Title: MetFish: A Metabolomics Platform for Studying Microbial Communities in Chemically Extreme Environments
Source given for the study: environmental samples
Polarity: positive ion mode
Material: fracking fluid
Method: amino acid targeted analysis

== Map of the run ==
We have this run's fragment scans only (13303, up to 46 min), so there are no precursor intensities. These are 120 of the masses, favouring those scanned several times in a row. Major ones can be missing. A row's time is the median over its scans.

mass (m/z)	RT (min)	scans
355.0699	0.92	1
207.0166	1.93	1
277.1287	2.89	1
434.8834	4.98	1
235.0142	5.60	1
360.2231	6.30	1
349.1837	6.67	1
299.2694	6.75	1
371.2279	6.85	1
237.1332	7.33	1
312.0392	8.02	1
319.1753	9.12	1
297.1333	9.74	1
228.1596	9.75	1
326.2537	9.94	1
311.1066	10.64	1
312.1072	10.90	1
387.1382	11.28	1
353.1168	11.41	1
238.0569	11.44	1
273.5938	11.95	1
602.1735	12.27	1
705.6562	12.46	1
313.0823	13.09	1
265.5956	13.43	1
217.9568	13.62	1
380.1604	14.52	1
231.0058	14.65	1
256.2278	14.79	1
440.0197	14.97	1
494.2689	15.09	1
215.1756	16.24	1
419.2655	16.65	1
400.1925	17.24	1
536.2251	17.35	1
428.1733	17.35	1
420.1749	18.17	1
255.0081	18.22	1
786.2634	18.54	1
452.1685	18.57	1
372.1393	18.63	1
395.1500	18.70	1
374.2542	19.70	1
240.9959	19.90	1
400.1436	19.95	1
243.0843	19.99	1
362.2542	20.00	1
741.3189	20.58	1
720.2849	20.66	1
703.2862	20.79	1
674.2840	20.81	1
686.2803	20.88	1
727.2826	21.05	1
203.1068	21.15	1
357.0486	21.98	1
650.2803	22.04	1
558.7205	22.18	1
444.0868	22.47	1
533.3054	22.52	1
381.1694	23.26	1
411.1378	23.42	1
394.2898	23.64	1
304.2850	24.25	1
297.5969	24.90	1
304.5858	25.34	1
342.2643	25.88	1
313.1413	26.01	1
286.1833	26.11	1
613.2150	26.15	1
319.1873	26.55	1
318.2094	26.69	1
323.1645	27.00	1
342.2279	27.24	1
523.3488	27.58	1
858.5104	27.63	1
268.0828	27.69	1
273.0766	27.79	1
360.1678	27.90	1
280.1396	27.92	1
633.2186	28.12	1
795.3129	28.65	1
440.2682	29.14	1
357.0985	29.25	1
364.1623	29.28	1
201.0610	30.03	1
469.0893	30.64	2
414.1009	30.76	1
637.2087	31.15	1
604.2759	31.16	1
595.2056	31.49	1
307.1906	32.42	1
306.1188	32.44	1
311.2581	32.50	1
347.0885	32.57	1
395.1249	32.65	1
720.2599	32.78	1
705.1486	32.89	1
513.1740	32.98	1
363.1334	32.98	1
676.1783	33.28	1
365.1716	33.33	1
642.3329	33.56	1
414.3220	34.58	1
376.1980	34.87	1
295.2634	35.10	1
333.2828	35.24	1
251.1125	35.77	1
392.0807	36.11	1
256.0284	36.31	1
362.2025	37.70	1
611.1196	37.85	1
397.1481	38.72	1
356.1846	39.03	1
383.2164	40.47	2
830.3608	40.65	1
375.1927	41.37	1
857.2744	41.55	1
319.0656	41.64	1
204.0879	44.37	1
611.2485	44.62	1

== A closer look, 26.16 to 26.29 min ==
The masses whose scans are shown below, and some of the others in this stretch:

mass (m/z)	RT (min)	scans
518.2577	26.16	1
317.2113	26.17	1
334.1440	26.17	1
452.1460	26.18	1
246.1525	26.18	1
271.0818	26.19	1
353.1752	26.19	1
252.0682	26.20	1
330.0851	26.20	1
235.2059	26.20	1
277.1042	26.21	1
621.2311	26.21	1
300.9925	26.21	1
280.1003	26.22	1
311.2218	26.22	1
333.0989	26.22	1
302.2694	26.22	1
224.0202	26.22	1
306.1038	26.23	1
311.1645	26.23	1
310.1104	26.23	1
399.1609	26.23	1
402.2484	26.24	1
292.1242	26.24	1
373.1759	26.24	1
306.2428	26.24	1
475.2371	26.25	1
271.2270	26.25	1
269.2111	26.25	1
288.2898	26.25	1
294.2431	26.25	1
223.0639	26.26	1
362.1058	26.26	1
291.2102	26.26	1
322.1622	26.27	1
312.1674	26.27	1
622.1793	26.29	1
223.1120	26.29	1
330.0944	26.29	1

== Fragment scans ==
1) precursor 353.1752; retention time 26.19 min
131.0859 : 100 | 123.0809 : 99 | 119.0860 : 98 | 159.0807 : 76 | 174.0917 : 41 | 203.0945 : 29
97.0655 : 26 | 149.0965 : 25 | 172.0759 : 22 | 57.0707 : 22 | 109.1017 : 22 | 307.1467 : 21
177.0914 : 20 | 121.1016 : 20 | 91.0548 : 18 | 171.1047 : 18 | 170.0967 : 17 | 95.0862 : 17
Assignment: Tentative composition C22H25O4+.
Assigned peaks: 57.0707 = C4H9+; 91.0548 = C7H7+; 95.0862 = C7H11+; 97.0655 = C6H9O+; 109.1017 = C8H13+; 119.0860 = C9H11+; 121.1016 = C9H13+; 123.0809 = C8H11O+; 131.0859 = C10H11+; 149.0965 = C10H13O+; 159.0807 = C11H11O+; 177.0914 = C11H13O2+

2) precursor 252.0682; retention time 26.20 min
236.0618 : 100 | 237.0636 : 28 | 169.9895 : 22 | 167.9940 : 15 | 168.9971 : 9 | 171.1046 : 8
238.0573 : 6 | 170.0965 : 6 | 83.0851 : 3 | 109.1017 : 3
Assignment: Tentative composition C12H14NO3S+. This scan alone may not settle the call.

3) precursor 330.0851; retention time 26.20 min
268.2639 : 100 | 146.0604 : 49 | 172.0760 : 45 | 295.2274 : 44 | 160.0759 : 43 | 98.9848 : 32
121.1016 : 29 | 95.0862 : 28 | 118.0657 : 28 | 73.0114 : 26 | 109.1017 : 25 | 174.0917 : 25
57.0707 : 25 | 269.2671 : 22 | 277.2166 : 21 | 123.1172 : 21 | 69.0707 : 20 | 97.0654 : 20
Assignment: Low-mass fragments fit 123.1172 C9H15+, 121.1016 C9H13+, 118.0657 C8H8N+, 109.1017 C8H13+, 97.0654 C6H9O+, 95.0862 C7H11+, 69.0707 C5H9+, 57.0707 C4H9+.

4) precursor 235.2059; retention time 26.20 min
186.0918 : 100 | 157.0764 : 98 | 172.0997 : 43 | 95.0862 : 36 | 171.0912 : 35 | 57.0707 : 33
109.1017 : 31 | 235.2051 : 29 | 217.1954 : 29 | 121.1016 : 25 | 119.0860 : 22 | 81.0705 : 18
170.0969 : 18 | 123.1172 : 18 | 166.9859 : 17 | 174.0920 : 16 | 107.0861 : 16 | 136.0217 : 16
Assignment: Composition C16H27O+; not identified further.

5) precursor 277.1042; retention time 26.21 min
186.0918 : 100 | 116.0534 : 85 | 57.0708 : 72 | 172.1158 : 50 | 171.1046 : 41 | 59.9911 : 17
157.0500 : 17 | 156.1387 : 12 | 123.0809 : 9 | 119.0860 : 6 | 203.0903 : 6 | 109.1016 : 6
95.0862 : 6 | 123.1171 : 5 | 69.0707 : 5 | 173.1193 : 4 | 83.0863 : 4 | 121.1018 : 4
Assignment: Tentative composition C10H17N2O7+. This spectrum alone may not be enough to confirm it. Some main peaks are unassigned, so the spectrum may be mixed.

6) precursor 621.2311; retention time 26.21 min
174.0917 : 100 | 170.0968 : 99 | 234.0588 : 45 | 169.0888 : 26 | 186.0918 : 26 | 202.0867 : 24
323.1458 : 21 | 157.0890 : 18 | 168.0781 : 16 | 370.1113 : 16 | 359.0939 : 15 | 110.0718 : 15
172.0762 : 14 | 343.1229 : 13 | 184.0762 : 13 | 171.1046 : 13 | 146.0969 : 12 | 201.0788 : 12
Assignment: Low-mass fragments fit 146.0969 C10H12N+, 110.0718 C5H8N3+.

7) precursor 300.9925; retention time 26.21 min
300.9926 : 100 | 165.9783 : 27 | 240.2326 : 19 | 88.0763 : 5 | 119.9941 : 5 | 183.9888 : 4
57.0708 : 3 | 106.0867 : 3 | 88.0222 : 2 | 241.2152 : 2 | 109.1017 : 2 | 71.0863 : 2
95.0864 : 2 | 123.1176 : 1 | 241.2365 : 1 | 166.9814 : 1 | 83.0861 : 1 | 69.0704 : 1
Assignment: Tentative composition C14H9N2S3+. This spectrum alone may not be enough to confirm it.

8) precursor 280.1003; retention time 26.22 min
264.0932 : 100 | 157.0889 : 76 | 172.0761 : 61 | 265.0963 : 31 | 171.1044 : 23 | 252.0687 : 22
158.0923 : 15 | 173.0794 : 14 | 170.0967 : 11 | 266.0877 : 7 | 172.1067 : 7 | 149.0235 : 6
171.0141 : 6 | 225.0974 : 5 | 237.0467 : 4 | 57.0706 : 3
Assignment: Composition C14H18NO3S+; not identified further. This scan alone may not settle the call.

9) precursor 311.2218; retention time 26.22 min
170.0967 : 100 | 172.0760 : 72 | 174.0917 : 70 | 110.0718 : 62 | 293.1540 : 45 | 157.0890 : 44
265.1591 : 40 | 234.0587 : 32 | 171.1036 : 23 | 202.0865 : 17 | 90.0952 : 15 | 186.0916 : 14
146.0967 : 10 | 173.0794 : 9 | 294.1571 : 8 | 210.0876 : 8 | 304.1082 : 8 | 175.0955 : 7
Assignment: Low-mass fragments fit 146.0967 C10H12N+, 110.0718 C5H8N3+.

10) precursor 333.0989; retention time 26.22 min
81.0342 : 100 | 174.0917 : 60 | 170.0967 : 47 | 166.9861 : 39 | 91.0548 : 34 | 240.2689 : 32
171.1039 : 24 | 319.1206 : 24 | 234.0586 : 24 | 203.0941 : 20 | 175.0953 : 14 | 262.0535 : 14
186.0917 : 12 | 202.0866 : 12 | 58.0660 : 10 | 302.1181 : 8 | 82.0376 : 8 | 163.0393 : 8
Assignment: Formula candidates: C18H13N4O3+ 0.27. Low-mass fragments fit 91.0548 C7H7+, 81.0342 C5H5O+, 58.0660 C3H8N+.

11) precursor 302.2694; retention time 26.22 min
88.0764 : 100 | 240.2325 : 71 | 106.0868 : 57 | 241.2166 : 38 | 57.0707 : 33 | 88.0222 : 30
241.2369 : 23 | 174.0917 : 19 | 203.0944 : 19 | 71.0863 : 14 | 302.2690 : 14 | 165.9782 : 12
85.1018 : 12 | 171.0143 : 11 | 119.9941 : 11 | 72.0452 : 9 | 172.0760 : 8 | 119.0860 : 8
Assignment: Likely formula C17H35NO3 ([M+H]+, ion C17H36NO3+).
Assigned peaks: 57.0707 = C4H9+; 71.0863 = C5H11+; 72.0452 = C3H6NO+; 85.1018 = C6H13+; 88.0764 = C4H10NO+; 106.0868 = C4H12NO2+; 119.0860 = C9H11+; 240.2325 = C15H30NO+; 241.2166 = C15H29O2+; 302.2690 = C17H36NO3+ (precursor)
Possible structures for C17H35NO3 [M+H]+ (probability): N,N-bis(2-hydroxyethyl)tridecanamide, CCCCCCCCCCCCC(=O)N(CCO)CCO 0.38; something else 0.62

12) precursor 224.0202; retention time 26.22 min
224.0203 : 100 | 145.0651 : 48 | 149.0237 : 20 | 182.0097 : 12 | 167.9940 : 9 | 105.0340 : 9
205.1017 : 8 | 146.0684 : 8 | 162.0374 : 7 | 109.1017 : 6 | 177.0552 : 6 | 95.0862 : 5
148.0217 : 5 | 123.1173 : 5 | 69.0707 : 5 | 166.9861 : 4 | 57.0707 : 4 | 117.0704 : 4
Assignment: Tentative composition C10H10NOS2+. This spectrum alone may not be enough to confirm it.
Assigned peaks: 105.0340 = C7H5O+; 117.0704 = C9H9+; 145.0651 = C10H9O+; 148.0217 = C8H6NS+; 162.0374 = C9H8NS+; 167.9940 = C7H6NS2+; 182.0097 = C8H8NS2+; 224.0203 = C10H10NOS2+ (precursor)
Possible structures for C10H9NOS2 [M+H]+ (probability): 1-(1,3-benzothiazol-2-ylsulfanyl)propan-2-one, CC(=O)CSc1nc2ccccc2s1 0.52; something else 0.48

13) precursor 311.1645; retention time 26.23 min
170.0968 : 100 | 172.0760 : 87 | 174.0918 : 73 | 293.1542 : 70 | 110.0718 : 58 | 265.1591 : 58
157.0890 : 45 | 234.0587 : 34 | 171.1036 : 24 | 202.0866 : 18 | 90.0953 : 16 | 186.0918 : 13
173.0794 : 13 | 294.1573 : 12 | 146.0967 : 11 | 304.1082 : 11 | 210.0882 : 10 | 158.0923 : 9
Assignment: Tentative composition C20H23O3+. Some main peaks are unassigned, so the spectrum may be mixed.

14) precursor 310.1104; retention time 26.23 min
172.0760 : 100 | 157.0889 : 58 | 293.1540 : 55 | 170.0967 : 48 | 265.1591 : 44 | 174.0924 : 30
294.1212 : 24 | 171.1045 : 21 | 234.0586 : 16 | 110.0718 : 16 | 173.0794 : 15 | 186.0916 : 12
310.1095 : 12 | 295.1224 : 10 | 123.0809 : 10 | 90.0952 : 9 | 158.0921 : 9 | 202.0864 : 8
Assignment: Low-mass fragments fit 123.0809 C8H11O+, 110.0718 C5H8N3+.

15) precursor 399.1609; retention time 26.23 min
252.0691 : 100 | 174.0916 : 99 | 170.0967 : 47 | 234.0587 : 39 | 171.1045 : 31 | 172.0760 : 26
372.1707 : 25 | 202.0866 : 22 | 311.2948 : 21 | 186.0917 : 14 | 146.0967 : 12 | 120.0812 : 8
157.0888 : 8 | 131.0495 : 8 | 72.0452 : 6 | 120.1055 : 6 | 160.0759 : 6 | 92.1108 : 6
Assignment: Low-mass fragments fit 146.0967 C10H12N+, 120.0812 C8H10N+, 72.0452 C3H6NO+.

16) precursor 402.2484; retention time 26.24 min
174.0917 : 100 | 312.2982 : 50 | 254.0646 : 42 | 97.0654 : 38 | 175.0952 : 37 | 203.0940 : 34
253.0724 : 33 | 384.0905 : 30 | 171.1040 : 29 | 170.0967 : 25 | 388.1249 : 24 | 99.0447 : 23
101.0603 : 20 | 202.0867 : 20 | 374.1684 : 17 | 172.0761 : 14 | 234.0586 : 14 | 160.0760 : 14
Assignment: Low-mass fragments fit 101.0603 C5H9O2+, 99.0447 C5H7O2+, 97.0654 C6H9O+.

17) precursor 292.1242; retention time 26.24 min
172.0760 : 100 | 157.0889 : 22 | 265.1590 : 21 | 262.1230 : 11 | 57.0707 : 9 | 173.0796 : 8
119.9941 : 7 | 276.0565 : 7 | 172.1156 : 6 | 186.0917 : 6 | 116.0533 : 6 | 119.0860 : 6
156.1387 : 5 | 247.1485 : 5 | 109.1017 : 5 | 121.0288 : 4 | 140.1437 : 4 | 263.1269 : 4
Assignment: Low-mass fragments fit 57.0707 C4H9+.

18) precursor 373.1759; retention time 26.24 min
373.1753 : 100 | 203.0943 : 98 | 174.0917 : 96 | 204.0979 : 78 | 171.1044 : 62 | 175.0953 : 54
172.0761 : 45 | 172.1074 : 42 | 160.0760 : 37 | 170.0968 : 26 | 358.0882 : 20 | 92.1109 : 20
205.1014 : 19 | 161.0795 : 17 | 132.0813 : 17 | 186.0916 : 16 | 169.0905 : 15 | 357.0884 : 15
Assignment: Low-mass fragments fit 132.0813 C9H10N+.

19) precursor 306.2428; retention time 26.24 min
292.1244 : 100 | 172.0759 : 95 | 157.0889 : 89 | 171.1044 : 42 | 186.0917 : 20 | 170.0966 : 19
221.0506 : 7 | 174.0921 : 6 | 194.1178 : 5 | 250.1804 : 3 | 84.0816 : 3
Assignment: Tentative composition C19H32NO2+. Some main peaks are unassigned, so the spectrum may be mixed.

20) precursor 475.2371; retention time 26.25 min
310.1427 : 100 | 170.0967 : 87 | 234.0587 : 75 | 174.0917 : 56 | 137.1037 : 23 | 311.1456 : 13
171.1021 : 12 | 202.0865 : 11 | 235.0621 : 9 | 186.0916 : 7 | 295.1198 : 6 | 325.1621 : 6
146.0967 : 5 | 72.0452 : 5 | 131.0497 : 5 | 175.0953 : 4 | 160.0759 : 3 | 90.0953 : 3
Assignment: Low-mass fragments fit 146.0967 C10H12N+.

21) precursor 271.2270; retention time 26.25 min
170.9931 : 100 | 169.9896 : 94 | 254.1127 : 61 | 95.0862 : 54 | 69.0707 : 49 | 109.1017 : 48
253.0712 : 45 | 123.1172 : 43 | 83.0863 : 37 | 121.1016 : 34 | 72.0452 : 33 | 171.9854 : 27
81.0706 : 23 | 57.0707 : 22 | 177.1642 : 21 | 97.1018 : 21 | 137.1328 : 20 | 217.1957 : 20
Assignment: Tentative composition C16H31O3+.
Assigned peaks: 57.0707 = C4H9+; 69.0707 = C5H9+; 81.0706 = C6H9+; 83.0863 = C6H11+; 95.0862 = C7H11+; 97.1018 = C7H13+; 109.1017 = C8H13+; 121.1016 = C9H13+; 123.1172 = C9H15+; 137.1328 = C10H17+; 177.1642 = C13H21+; 217.1957 = C16H25+

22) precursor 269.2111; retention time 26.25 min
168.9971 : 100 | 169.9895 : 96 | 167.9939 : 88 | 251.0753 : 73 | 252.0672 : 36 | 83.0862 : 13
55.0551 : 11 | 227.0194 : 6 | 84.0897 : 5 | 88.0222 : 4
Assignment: Low-mass fragments fit 83.0862 C6H11+, 55.0551 C4H7+.

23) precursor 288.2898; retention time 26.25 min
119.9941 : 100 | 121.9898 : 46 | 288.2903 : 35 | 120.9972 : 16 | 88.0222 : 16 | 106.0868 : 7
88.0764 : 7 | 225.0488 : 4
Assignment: Low-mass fragments fit 106.0868 C4H12NO2+, 88.0764 C4H10NO+.

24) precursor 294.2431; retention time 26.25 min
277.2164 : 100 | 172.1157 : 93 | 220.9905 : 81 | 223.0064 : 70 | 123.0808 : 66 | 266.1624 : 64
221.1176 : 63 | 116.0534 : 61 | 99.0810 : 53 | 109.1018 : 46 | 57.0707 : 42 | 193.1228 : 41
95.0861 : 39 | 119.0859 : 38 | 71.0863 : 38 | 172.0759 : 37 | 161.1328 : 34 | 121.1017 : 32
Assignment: Composition C18H32NO2+; not identified further.
Assigned peaks: 57.0707 = C4H9+; 71.0863 = C5H11+; 95.0861 = C7H11+; 99.0810 = C6H11O+; 109.1018 = C8H13+; 119.0859 = C9H11+; 121.1017 = C9H13+; 123.0808 = C8H11O+; 161.1328 = C12H17+; 193.1228 = C12H17O2+

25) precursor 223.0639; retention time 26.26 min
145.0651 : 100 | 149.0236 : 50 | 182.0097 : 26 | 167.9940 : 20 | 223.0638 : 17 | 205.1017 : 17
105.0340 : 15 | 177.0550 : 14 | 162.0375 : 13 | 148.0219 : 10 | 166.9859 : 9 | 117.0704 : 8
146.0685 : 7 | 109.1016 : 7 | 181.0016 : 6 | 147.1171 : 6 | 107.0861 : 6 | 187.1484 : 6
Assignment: Low-mass fragments fit 117.0704 C9H9+, 107.0861 C8H11+.

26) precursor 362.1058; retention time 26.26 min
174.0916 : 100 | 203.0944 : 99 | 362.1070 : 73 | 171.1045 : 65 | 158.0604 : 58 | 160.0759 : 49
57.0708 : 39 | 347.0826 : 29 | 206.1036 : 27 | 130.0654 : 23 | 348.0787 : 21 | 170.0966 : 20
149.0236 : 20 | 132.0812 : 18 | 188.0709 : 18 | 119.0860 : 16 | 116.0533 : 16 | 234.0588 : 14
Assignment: Formula candidates: C18H20NO5S+ 0.87. The first would be C18H19NO5S as [M+H]+. Under C18H20NO5S+: peaks explained: 234.0588 C12H12NO2S+, 188.0709 C11H10NO2+, 160.0759 C10H10NO+, 158.0604 C10H8NO+, 149.0236 C8H5O3+, 132.0812 C9H10N+, 130.0654 C9H8N+, 119.0860 C9H11+, 116.0533 C5H10NS+, 57.0708 C4H9+.

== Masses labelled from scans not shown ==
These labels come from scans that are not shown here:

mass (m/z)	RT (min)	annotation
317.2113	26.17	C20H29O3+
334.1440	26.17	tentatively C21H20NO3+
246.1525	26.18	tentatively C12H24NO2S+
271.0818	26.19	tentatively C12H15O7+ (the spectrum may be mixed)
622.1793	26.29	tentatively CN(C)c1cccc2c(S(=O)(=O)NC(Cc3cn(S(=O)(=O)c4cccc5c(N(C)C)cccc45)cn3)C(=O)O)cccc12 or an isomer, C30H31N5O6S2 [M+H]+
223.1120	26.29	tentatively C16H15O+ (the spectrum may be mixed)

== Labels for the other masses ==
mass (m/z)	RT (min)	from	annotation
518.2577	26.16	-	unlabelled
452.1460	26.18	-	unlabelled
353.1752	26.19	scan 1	tentatively C22H25O4+
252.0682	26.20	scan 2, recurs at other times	tentatively C12H14NO3S+ (perhaps background, or a peak's tail)
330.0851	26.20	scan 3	unlabelled
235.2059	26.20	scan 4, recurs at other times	probably C16H27O+ (perhaps background, or a peak's tail)
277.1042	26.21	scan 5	tentatively C10H17N2O7+ (the spectrum may be mixed)
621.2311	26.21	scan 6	unlabelled
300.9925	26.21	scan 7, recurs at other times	tentatively C14H9N2S3+ (perhaps background, or a peak's tail)
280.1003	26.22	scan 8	probably C14H18NO3S+
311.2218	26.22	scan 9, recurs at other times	unlabelled (perhaps background, or a peak's tail)
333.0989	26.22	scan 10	unlabelled
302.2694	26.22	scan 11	probably C17H35NO3 [M+H]+
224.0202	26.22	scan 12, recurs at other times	tentatively C10H10NOS2+ (perhaps background, or a peak's tail)
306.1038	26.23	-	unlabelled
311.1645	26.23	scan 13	tentatively C20H23O3+ (the spectrum may be mixed)
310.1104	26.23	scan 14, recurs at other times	unlabelled (perhaps background, or a peak's tail)
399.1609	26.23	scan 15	unlabelled
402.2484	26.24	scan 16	unlabelled
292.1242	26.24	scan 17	unlabelled
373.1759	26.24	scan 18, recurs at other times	unlabelled (perhaps background, or a peak's tail)
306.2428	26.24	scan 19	tentatively C19H32NO2+ (the spectrum may be mixed)
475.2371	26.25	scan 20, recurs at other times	unlabelled (perhaps background, or a peak's tail)
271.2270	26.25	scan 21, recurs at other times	tentatively C16H31O3+ (perhaps background, or a peak's tail)
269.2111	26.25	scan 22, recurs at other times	unlabelled (perhaps background, or a peak's tail)
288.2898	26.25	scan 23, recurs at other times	unlabelled (perhaps background, or a peak's tail)
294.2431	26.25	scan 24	C18H32NO2+
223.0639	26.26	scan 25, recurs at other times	unlabelled (perhaps background, or a peak's tail)
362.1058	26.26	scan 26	unlabelled
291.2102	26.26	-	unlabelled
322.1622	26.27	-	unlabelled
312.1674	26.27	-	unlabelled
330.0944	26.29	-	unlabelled